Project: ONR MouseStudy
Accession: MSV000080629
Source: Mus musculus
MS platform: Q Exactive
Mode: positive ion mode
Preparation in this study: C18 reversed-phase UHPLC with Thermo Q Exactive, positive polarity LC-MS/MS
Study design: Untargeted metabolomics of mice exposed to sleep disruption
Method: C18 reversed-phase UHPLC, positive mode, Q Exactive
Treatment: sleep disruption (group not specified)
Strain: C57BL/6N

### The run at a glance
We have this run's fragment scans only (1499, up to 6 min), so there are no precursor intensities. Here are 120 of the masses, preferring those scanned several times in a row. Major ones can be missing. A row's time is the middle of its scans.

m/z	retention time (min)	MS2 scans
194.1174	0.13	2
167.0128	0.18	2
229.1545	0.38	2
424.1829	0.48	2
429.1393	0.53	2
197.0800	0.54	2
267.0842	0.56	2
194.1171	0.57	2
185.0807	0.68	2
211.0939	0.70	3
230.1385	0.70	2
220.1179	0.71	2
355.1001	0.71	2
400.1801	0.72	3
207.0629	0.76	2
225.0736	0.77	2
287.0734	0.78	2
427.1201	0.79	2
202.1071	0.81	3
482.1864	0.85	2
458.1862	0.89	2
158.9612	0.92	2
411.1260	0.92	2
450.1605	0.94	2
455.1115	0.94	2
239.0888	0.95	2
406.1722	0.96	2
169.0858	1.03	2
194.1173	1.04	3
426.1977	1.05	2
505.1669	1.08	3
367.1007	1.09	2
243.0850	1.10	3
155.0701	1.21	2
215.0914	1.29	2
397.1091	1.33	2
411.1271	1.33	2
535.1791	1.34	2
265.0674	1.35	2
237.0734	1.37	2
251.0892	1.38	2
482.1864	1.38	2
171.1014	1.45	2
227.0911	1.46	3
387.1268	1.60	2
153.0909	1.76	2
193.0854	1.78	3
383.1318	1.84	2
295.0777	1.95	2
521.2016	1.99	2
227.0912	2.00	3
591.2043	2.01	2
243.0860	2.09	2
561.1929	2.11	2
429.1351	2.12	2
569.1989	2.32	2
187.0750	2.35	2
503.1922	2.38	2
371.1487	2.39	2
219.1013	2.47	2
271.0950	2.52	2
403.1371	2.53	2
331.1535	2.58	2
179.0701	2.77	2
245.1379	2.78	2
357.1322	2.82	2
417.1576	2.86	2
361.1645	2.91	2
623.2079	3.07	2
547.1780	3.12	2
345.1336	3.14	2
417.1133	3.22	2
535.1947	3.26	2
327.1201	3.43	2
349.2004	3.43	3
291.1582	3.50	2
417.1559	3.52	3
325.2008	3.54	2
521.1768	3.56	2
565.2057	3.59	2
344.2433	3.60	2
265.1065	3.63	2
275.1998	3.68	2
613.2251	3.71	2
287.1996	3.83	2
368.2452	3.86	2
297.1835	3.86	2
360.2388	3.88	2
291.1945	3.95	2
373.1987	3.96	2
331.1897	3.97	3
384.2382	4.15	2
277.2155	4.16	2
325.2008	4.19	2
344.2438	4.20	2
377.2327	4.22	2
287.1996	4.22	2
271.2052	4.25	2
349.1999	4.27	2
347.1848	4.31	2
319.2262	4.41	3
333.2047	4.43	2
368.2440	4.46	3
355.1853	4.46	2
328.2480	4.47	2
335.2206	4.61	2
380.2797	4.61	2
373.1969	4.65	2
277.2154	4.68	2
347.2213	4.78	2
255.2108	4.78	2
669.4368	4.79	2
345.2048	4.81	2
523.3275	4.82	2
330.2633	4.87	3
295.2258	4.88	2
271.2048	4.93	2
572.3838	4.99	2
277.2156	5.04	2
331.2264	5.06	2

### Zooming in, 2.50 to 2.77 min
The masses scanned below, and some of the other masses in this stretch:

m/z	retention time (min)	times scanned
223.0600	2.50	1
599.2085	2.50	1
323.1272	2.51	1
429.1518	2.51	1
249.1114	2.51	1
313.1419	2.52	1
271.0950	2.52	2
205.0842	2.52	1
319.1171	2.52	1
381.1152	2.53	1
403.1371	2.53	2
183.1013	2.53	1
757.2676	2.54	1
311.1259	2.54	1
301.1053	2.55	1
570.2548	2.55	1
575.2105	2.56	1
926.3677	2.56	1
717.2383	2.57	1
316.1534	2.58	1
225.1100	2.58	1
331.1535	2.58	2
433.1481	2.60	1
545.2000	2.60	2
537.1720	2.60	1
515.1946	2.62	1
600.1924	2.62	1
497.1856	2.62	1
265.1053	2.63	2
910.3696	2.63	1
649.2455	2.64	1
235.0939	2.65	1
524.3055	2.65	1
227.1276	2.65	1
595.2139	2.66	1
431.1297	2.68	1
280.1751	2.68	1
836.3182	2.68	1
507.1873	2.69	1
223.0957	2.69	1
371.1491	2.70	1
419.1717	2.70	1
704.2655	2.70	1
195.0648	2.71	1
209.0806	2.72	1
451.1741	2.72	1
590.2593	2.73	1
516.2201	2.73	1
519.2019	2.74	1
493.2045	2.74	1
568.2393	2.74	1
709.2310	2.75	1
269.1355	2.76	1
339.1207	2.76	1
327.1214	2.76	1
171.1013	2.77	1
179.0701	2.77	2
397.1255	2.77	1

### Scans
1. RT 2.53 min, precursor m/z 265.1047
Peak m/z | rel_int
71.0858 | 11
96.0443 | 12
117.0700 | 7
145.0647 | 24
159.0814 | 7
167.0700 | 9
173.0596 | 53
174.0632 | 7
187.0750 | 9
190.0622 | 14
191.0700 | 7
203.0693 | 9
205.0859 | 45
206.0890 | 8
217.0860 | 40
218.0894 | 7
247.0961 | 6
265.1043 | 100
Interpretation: Small ions: 71.0858 C5H11+.

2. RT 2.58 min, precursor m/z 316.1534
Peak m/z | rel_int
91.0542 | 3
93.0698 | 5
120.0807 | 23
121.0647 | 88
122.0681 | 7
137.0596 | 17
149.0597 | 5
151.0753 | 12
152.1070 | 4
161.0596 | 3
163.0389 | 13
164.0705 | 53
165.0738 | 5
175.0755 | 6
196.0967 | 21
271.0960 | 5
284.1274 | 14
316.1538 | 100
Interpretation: Composition C18H22NO4+; not identified further. (p = 1.00).
Annotated peaks: 93.0698 C7H9+; 120.0807 C8H10N+; 149.0597 C9H9O2+; 151.0753 C9H11O2+; 152.1070 C9H14NO+; 163.0389 C9H7O3+; 164.0705 C9H10NO2+; 175.0755 C11H11O2+; 196.0967 C10H14NO3+; 271.0960 C16H15O4+ (loss of C2H7N); 284.1274 C17H18NO3+ (loss of CH4O); 316.1538 C18H22NO4+ (precursor)

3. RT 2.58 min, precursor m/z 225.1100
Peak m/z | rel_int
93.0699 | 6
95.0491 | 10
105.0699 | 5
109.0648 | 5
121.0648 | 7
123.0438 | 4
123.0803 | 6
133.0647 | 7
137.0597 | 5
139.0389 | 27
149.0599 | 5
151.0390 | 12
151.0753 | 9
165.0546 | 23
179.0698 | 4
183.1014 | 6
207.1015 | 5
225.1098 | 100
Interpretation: Tentative composition C10H18NaO4+. This spectrum alone may not be enough to confirm it.

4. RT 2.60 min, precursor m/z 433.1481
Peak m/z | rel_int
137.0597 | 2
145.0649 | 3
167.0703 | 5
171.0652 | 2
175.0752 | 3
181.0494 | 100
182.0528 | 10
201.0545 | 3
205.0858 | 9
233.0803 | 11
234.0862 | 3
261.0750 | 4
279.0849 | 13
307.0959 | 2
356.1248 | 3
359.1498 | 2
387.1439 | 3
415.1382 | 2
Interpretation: Likely formula C22H24O9 ([M+H]+, ion C22H25O9+). (p = 0.85).
Annotated peaks: 167.0703 C9H11O3+; 181.0494 C9H9O4+; 205.0858 C12H13O3+; 233.0803 C13H13O4+; 279.0849 C14H15O6+
Ranked candidates for C22H24O9 [M+H]+: COc1cc(CC2C(=O)OCC2C(=O)c2cc(OC)c(O)c(OC)c2)cc(OC)c1O (in silico): 0.09; COc1cc(C2OC(=O)C3C(c4cc(OC)c(O)c(OC)c4)OCC23)cc(OC)c1O (in silico): 0.05; C=C(C(=O)c1cc(OC)c(O)c(OC)c1)C(CO)C(=O)c1cc(OC)c(O)c(OC)c1: 0.03; something else: 0.83

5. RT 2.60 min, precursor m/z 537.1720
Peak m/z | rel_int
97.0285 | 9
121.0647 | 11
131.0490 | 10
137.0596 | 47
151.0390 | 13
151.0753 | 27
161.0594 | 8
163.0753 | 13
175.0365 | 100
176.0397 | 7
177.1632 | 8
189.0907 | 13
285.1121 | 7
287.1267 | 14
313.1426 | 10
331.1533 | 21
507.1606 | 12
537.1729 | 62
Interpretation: Likely formula C27H30O10 ([M+Na]+, ion C27H30NaO10+). (p = 0.82).
Annotated peaks: 97.0285 C5H5O2+; 131.0490 C9H7O+; 151.0390 C8H7O3+; 151.0753 C9H11O2+; 161.0594 C10H9O2+; 163.0753 C10H11O2+; 175.0365 C8H8NaO3+; 177.1632 C13H21+; 189.0907 C12H13O2+; 285.1121 C17H17O4+; 313.1426 C19H21O4+; 331.1533 C19H23O5+; 507.1606 C26H28NaO9+ (loss of CH2O); 537.1729 C27H30NaO10+ (precursor)
Ranked candidates for C27H30O10 [M+Na]+: COc1cc(C(CO)C(=O)c2ccc(OC(CO)C(O)c3ccc(O)c(OC)c3)c(OC)c2)ccc1O: 0.42; something else: 0.58

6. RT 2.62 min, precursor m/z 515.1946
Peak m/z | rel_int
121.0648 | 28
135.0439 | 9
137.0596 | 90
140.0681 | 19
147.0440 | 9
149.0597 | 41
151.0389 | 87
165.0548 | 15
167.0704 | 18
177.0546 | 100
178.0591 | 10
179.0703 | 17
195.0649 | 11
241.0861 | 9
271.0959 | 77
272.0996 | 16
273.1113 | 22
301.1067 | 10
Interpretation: Formula candidates: C19H32N4NaO11+, score 0.09.

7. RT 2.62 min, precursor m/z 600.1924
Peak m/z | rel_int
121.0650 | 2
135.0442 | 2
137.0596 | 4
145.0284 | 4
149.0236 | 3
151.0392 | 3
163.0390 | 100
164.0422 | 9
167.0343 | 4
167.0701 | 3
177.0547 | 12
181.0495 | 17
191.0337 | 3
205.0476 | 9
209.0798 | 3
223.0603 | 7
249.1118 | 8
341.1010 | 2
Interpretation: Likely formula C26H30O15 ([M+NH4]+, ion C26H34NO15+). (p = 0.80).
Annotated peaks: 145.0284 C9H5O2+; 163.0390 C9H7O3+; 177.0547 C10H9O3+; 181.0495 C9H9O4+; 223.0603 C11H11O5+; 249.1118 C14H17O4+

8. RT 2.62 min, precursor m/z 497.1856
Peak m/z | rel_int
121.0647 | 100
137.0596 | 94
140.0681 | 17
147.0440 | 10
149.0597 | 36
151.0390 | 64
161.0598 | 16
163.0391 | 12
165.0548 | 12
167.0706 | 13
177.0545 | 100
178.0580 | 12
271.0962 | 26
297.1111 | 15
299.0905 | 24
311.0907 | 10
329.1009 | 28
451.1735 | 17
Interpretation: No confident match or formula.

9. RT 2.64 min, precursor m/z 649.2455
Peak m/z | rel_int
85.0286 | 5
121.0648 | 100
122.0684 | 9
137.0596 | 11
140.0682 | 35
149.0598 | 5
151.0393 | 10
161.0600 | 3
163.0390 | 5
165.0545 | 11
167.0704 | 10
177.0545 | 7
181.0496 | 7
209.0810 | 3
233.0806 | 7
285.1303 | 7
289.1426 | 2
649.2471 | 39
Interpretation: Small ions: 85.0286 C4H5O2+.

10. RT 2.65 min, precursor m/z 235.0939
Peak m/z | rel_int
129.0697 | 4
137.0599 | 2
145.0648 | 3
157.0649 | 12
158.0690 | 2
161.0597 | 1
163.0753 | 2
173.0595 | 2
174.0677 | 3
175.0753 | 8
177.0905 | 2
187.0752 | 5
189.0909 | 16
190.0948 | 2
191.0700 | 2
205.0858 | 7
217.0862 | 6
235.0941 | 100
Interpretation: Composition C11H16NaO4+; not identified further. This ion alone may not settle the call.

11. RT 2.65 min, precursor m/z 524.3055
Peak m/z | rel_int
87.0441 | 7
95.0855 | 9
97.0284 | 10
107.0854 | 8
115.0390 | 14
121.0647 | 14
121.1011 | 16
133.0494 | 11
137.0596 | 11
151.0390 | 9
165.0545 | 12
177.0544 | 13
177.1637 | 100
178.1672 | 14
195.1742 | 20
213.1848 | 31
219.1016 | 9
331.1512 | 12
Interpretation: Likely formula C24H42O11 ([M+NH4]+, ion C24H46NO11+). (p = 0.91).
Annotated peaks: 87.0441 C4H7O2+; 95.0855 C7H11+; 97.0284 C5H5O2+; 107.0854 C8H11+; 115.0390 C5H7O3+; 121.1011 C9H13+; 133.0494 C5H9O4+; 151.0390 C8H7O3+; 165.0545 C9H9O3+; 177.0544 C10H9O3+; 177.1637 C13H21+; 195.1742 C13H23O+; 213.1848 C13H25O2+; 219.1016 C13H15O3+

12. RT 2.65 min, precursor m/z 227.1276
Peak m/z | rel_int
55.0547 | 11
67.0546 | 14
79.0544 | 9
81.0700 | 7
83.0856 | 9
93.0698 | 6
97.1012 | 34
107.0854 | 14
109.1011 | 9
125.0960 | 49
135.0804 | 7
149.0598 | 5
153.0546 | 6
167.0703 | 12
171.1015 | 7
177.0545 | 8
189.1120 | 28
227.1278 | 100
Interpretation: Composition C12H19O4+; not identified further. (p = 1.00).
Annotated peaks: 55.0547 C4H7+; 67.0546 C5H7+; 79.0544 C6H7+; 81.0700 C6H9+; 83.0856 C6H11+; 93.0698 C7H9+; 97.1012 C7H13+; 107.0854 C8H11+; 109.1011 C8H13+; 125.0960 C8H13O+; 135.0804 C9H11O+ (loss of C3H8O3); 149.0598 C9H9O2+; 153.0546 C8H9O3+ (loss of C4H10O); 167.0703 C9H11O3+ (loss of C3H8O); 171.1015 C9H15O3+ (loss of C3H4O); 189.1120 C9H17O4+ (loss of C3H2); 227.1278 C12H19O4+ (precursor)

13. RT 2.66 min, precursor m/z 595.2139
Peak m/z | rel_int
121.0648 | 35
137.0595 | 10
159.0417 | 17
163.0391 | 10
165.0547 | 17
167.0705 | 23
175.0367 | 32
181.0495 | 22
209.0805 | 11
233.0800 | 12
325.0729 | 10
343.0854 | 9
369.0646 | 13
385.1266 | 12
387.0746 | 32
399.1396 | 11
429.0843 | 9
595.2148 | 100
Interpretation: Likely formula C30H36O11 ([M+Na]+, ion C30H36NaO11+). This scan alone may not settle the call. (p = 0.91).
Annotated peaks: 159.0417 C8H8NaO2+; 163.0391 C9H7O3+; 165.0547 C9H9O3+; 167.0705 C9H11O3+; 175.0367 C8H8NaO3+; 181.0495 C9H9O4+; 209.0805 C11H13O4+; 233.0800 C13H13O4+; 325.0729 C9H18NaO11+; 399.1396 C20H24NaO7+; 595.2148 C30H36NaO11+ (precursor)
Ranked candidates for C30H36O11 [M+Na]+: COc1cc(C(O)C(CO)Oc2ccc(C(O)C(CO)Oc3ccc(C=CCO)cc3OC)cc2OC)ccc1O (in silico): 0.12; COc1cc(C(O)C(CO)Oc2c(OC)cc(C3Oc4c(O)cc(CCCO)cc4C3CO)cc2OC)ccc1O (in silico): 0.06; COc1cc(C(O)C(CO)Oc2ccc(C3OC(c4ccc(O)c(OC)c4)C(CO)C3CO)cc2OC)ccc1O: 0.03; COc1ccc(C(O)C(CO)Oc2c(OC)cc(C3Oc4c(O)cc(CCCO)cc4C3CO)cc2OC)cc1O: 0.03; something else: 0.76

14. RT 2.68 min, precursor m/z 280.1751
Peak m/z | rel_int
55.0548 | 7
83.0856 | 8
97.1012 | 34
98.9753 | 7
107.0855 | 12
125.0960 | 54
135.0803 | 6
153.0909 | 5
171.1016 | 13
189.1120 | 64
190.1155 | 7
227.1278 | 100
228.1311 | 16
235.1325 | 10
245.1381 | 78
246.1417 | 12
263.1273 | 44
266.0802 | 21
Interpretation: Likely formula C12H22O6 ([M+NH4]+, ion C12H26NO6+). (p = 0.97).
Annotated peaks: 55.0548 C4H7+; 83.0856 C6H11+; 97.1012 C7H13+; 107.0855 C8H11+; 125.0960 C8H13O+; 135.0803 C9H11O+; 153.0909 C9H13O2+; 171.1016 C9H15O3+; 189.1120 C9H17O4+ (loss of C3H9NO2); 227.1278 C12H19O4+ (loss of 2 H2O + NH3); 245.1381 C12H21O5+ (loss of H2O + NH3)

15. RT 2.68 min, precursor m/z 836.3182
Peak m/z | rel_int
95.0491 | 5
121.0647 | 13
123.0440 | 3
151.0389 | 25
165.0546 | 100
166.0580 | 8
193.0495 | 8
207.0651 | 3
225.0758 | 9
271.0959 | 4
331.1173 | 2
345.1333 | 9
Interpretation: Likely formula C36H50O21 ([M+NH4]+, ion C36H54NO21+). (p = 0.97).
Annotated peaks: 95.0491 C6H7O+; 151.0389 C8H7O3+; 165.0546 C9H9O3+; 193.0495 C10H9O4+; 225.0758 C11H13O5+; 271.0959 C16H15O4+; 345.1333 C19H21O6+

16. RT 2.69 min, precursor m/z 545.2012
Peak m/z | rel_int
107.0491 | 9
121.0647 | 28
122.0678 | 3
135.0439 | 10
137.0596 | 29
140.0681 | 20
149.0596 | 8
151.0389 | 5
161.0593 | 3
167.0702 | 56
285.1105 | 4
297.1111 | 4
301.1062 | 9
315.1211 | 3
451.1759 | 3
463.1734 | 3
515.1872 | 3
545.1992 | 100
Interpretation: Likely formula C28H32O11 ([M+H]+, ion C28H33O11+). (p = 0.74).
Annotated peaks: 107.0491 C7H7O+; 135.0439 C8H7O2+; 149.0596 C9H9O2+; 151.0389 C8H7O3+; 161.0593 C10H9O2+; 167.0702 C9H11O3+; 297.1111 C18H17O4+; 301.1062 C17H17O5+; 315.1211 C18H19O5+; 451.1759 C26H27O7+ (loss of C2H6O4); 463.1734 C27H27O7+; 545.1992 C28H33O11+ (precursor)

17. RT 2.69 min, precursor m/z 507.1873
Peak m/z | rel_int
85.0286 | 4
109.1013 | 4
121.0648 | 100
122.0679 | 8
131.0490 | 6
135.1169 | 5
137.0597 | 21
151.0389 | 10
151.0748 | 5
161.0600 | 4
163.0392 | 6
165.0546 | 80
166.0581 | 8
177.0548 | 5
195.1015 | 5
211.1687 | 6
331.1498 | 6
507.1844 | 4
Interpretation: Tentative composition C25H31O11+. This scan alone may not settle the call. (p = 0.90).
Annotated peaks: 85.0286 C4H5O2+; 109.1013 C8H13+; 131.0490 C9H7O+; 135.1169 C10H15+; 151.0389 C8H7O3+; 151.0748 C9H11O2+; 161.0600 C10H9O2+; 163.0392 C9H7O3+; 165.0546 C9H9O3+; 177.0548 C10H9O3+; 195.1015 C11H15O3+; 211.1687 C13H23O2+; 507.1844 C25H31O11+ (precursor)

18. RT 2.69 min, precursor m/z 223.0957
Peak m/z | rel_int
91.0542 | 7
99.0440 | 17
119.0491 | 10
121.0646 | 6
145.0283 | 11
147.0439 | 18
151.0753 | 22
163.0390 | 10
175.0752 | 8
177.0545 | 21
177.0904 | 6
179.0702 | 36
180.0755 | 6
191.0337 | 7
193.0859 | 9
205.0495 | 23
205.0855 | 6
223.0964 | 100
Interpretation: Likely formula C12H14O4 ([M+H]+, ion C12H15O4+). (p = 0.82).
Annotated peaks: 91.0542 C7H7+; 99.0440 C5H7O2+; 119.0491 C8H7O+; 145.0283 C9H5O2+; 147.0439 C9H7O2+ (loss of C3H8O2); 151.0753 C9H11O2+ (loss of C3H4O2); 163.0390 C9H7O3+ (loss of C3H8O); 175.0752 C11H11O2+ (loss of CH4O2); 177.0545 C10H9O3+ (loss of C2H6O); 177.0904 C11H13O2+ (loss of CH2O2); 179.0702 C10H11O3+ (loss of C2H4O); 193.0859 C11H13O3+ (loss of CH2O); 205.0855 C12H13O3+ (loss of H2O); 223.0964 C12H15O4+ (precursor)

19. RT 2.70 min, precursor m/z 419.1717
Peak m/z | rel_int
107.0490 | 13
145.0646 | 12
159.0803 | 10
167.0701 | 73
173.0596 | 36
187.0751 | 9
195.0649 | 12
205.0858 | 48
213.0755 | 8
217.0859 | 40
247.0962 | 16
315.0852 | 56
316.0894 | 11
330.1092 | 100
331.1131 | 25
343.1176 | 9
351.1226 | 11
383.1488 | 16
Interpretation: [M+H]+ of C22H26O8; probably syringaresinol, COc1cc(C2OCC3C(c4cc(OC)c(O)c(OC)c4)OCC23)cc(OC)c1O or a near isomer. (p = 0.79).
Annotated peaks: 107.0490 C7H7O+; 145.0646 C10H9O+; 159.0803 C11H11O+; 167.0701 C9H11O3+; 173.0596 C11H9O2+; 187.0751 C12H11O2+; 195.0649 C10H11O4+; 205.0858 C12H13O3+; 213.0755 C10H13O5+; 217.0859 C13H13O3+; 247.0962 C14H15O4+; 315.0852 C17H15O6+; 330.1092 C18H18O6+•; 343.1176 C19H19O6+ (loss of C3H8O2); 351.1226 C21H19O5+; 383.1488 C22H23O6+ (loss of 2 H2O)
Ranked candidates for C22H26O8 [M+H]+: syringaresinol, COc1cc(C2OCC3C(c4cc(OC)c(O)c(OC)c4)OCC23)cc(OC)c1O: 0.35; something else: 0.65

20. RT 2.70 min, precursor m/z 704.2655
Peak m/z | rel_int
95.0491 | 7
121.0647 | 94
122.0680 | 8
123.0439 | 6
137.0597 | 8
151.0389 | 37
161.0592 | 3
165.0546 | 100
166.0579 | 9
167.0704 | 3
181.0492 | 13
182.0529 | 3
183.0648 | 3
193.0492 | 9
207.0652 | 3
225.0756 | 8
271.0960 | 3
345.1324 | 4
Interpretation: Small ions: 123.0439 C7H7O2+, 95.0491 C6H7O+.

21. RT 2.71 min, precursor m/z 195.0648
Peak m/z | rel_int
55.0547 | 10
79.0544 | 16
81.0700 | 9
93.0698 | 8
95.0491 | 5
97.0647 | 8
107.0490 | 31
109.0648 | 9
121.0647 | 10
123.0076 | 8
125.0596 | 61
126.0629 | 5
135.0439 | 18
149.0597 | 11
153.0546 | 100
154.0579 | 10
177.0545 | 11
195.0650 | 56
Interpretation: Likely formula C10H10O4 ([M+H]+, ion C10H11O4+). (p = 0.81).
Annotated peaks: 55.0547 C4H7+; 79.0544 C6H7+; 81.0700 C6H9+; 93.0698 C7H9+; 95.0491 C6H7O+; 97.0647 C6H9O+ (loss of C4H2O3); 107.0490 C7H7O+ (loss of C3H4O3); 109.0648 C7H9O+ (loss of C3H2O3); 125.0596 C7H9O2+ (loss of C3H2O2); 135.0439 C8H7O2+ (loss of C2H4O2); 149.0597 C9H9O2+ (loss of CH2O2); 153.0546 C8H9O3+ (loss of C2H2O); 177.0545 C10H9O3+ (loss of H2O); 195.0650 C10H11O4+ (precursor)

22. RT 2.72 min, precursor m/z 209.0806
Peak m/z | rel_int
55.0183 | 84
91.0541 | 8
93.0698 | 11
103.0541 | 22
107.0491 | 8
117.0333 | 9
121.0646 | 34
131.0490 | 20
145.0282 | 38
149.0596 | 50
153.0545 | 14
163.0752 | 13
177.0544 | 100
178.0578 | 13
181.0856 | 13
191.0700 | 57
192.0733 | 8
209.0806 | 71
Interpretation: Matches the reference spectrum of Sinapaldehyde. Formula C11H12O4, ion [M+H]+, structure COc1cc(C=CC=O)cc(OC)c1O. Stereochemistry is not determined.
Annotated peaks: 55.0183 C3H3O+; 91.0541 C7H7+ benzyl/tropylium; 93.0698 C7H9+; 103.0541 C8H7+; 107.0491 C7H7O+; 117.0333 C8H5O+ (loss of C3H8O3); 131.0490 C9H7O+ (loss of C2H6O3); 145.0282 C9H5O2+; 149.0596 C9H9O2+ (loss of C2H4O2); 153.0545 C8H9O3+ (loss of C3H4O); 177.0544 C10H9O3+ feruloyl acylium; 191.0700 C11H11O3+ (loss of H2O); 209.0806 C11H13O4+ (precursor)

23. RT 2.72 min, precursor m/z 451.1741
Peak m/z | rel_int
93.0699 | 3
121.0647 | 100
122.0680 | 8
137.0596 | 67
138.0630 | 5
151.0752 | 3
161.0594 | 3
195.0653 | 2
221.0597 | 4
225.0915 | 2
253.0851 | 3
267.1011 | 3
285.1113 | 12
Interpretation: Tentative composition C26H27O7+. (p = 0.72).
Annotated peaks: 285.1113 C17H17O4+

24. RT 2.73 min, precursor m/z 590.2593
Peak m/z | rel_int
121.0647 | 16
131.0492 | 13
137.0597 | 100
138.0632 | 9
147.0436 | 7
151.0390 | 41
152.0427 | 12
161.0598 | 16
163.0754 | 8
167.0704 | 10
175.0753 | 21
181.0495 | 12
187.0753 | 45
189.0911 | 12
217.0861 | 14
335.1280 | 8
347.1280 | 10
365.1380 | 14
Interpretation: Appears at about the same time as scan 13, and together they fit one molecule, C30H36O11, as [M+Na]+ there and [M+NH4]+ here. The ion is then C30H40NO11+.
Annotated peaks: 131.0492 C9H7O+; 147.0436 C9H7O2+; 151.0390 C8H7O3+; 161.0598 C10H9O2+; 163.0754 C10H11O2+; 167.0704 C9H11O3+; 175.0753 C11H11O2+; 181.0495 C9H9O4+; 187.0753 C12H11O2+; 189.0911 C12H13O2+; 217.0861 C13H13O3+; 335.1280 C21H19O4+; 365.1380 C22H21O5+

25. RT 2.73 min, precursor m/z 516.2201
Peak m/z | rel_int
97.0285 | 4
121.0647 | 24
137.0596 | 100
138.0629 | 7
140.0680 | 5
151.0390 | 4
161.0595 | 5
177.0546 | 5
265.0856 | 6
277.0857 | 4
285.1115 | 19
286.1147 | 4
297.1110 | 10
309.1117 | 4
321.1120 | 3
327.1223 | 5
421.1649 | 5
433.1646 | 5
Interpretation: Likely formula C27H30O9 ([M+NH4]+, ion C27H34NO9+). (p = 0.90).
Annotated peaks: 97.0285 C5H5O2+; 151.0390 C8H7O3+; 161.0595 C10H9O2+; 177.0546 C10H9O3+; 265.0856 C17H13O3+; 285.1115 C17H17O4+; 297.1110 C18H17O4+; 327.1223 C19H19O5+; 421.1649 C25H25O6+; 433.1646 C26H25O6+
Ranked candidates for C27H30O9 [M+NH4]+: COc1cc(C(CO)C(O)c2cc(OC)c3c(c2)C(CO)C(c2ccc(O)c(OC)c2)O3)ccc1O: 0.45; something else: 0.55

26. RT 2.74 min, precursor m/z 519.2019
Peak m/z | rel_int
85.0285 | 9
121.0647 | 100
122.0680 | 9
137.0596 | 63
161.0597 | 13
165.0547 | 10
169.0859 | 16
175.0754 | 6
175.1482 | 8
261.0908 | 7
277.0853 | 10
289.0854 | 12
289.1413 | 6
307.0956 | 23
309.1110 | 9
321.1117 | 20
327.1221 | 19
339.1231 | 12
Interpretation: Tentative composition C30H31O8+. This scan alone may not settle the call. (p = 0.86).
Annotated peaks: 85.0285 C4H5O2+; 161.0597 C10H9O2+; 165.0547 C9H9O3+; 169.0859 C9H13O3+; 175.0754 C11H11O2+; 175.1482 C13H19+; 261.0908 C18H13O2+; 277.0853 C18H13O3+; 289.0854 C19H13O3+; 307.0956 C19H15O4+; 309.1110 C19H17O4+; 321.1117 C20H17O4+; 327.1221 C19H19O5+; 339.1231 C20H19O5+

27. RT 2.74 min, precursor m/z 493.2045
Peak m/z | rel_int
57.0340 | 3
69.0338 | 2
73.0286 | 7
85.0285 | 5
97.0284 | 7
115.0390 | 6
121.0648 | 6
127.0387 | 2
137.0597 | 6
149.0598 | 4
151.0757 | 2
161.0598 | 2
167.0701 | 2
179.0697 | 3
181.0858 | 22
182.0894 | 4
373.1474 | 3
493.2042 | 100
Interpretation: Tentative composition C25H33O10+. (p = 0.56).
Annotated peaks: 57.0340 C3H5O+; 69.0338 C4H5O+; 73.0286 C3H5O2+; 85.0285 C4H5O2+; 97.0284 C5H5O2+; 115.0390 C5H7O3+; 127.0387 C6H7O3+; 149.0598 C9H9O2+; 151.0757 C9H11O2+; 161.0598 C10H9O2+; 167.0701 C9H11O3+; 179.0697 C10H11O3+; 181.0858 C10H13O3+; 373.1474 C17H25O9+; 493.2042 C25H33O10+ (precursor)

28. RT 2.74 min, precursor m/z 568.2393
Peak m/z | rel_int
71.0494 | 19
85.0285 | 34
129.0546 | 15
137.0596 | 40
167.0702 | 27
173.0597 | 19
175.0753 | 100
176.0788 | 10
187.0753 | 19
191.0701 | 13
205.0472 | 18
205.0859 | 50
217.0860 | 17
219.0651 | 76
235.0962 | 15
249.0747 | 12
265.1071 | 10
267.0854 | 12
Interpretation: Likely formula C27H34O12 ([M+NH4]+, ion C27H38NO12+). (p = 0.94). Likely class: Lignan glycosides.
Annotated peaks: 71.0494 C4H7O+; 85.0285 C4H5O2+; 129.0546 C6H9O3+; 167.0702 C9H11O3+; 173.0597 C11H9O2+; 175.0753 C11H11O2+; 187.0753 C12H11O2+; 191.0701 C11H11O3+; 205.0859 C12H13O3+; 217.0860 C13H13O3+; 219.0651 C12H11O4+; 235.0962 C13H15O4+; 249.0747 C13H13O5+; 265.1071 C14H17O5+; 267.0854 C13H15O6+

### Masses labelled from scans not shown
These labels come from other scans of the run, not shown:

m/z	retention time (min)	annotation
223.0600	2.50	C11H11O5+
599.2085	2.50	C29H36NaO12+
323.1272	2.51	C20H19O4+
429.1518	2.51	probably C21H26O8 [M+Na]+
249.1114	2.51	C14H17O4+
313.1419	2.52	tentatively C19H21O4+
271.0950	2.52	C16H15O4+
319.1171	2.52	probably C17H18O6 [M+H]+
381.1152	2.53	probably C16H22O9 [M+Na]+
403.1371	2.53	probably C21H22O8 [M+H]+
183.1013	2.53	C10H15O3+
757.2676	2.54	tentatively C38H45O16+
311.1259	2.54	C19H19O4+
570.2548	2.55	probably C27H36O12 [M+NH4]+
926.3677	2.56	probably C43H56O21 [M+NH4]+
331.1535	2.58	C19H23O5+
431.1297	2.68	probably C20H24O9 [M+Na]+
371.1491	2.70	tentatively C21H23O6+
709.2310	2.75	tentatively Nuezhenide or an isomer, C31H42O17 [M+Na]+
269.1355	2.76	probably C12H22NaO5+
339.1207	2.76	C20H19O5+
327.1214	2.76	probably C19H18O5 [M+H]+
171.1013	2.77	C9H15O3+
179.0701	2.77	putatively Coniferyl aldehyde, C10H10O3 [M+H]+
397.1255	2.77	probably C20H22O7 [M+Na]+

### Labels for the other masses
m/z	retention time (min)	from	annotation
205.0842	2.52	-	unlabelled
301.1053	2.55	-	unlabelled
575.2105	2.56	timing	probably [M+Na]+ of the molecule that gives 570.2548 (C27H36O12)
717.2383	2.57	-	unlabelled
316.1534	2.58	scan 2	C18H22NO4+
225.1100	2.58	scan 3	tentatively C10H18NaO4+
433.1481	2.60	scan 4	probably C22H24O9 [M+H]+
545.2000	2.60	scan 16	probably C28H32O11 [M+H]+
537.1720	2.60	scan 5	probably C27H30O10 [M+Na]+
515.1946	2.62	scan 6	unlabelled
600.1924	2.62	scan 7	probably C26H30O15 [M+NH4]+
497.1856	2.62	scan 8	unlabelled
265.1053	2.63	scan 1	unlabelled
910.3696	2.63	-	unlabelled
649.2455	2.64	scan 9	unlabelled
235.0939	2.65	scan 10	probably C11H16NaO4+
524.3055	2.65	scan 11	probably C24H42O11 [M+NH4]+
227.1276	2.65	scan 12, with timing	probably [M+H-2H2O]+ of the molecule that gives 280.1751 (C12H22O6)
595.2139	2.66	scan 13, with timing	probably [M+Na]+ of the molecule that gives 590.2593 (C30H36O11)
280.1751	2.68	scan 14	probably C12H22O6 [M+NH4]+
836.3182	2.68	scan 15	probably C36H50O21 [M+NH4]+
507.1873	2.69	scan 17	tentatively C25H31O11+
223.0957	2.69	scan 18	probably C12H14O4 [M+H]+
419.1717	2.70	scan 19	likely syringaresinol or an isomer, C22H26O8 [M+H]+
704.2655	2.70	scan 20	unlabelled
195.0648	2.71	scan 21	probably C10H10O4 [M+H]+
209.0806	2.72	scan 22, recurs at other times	putatively Sinapaldehyde, C11H12O4 [M+H]+ (perhaps background, or a peak's tail)
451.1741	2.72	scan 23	tentatively C26H27O7+
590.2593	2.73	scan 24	probably C30H36O11 [M+NH4]+
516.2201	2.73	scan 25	probably C27H30O9 [M+NH4]+
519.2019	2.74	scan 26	tentatively C30H31O8+
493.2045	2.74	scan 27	tentatively C25H33O10+
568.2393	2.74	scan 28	probably C27H34O12 [M+NH4]+

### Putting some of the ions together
- At 2.55 min, 2 masses probably come from one molecule, C27H36O12: 570.2548 [M+NH4]+ and 575.2105 [M+Na]+.
- At 2.68 min, 2 masses probably come from one molecule, C12H22O6: 280.1751 [M+NH4]+ and 227.1276 [M+H-2H2O]+.
- At 2.73 min, 2 masses probably come from one molecule, C30H36O11: 590.2593 [M+NH4]+ and 595.2139 [M+Na]+.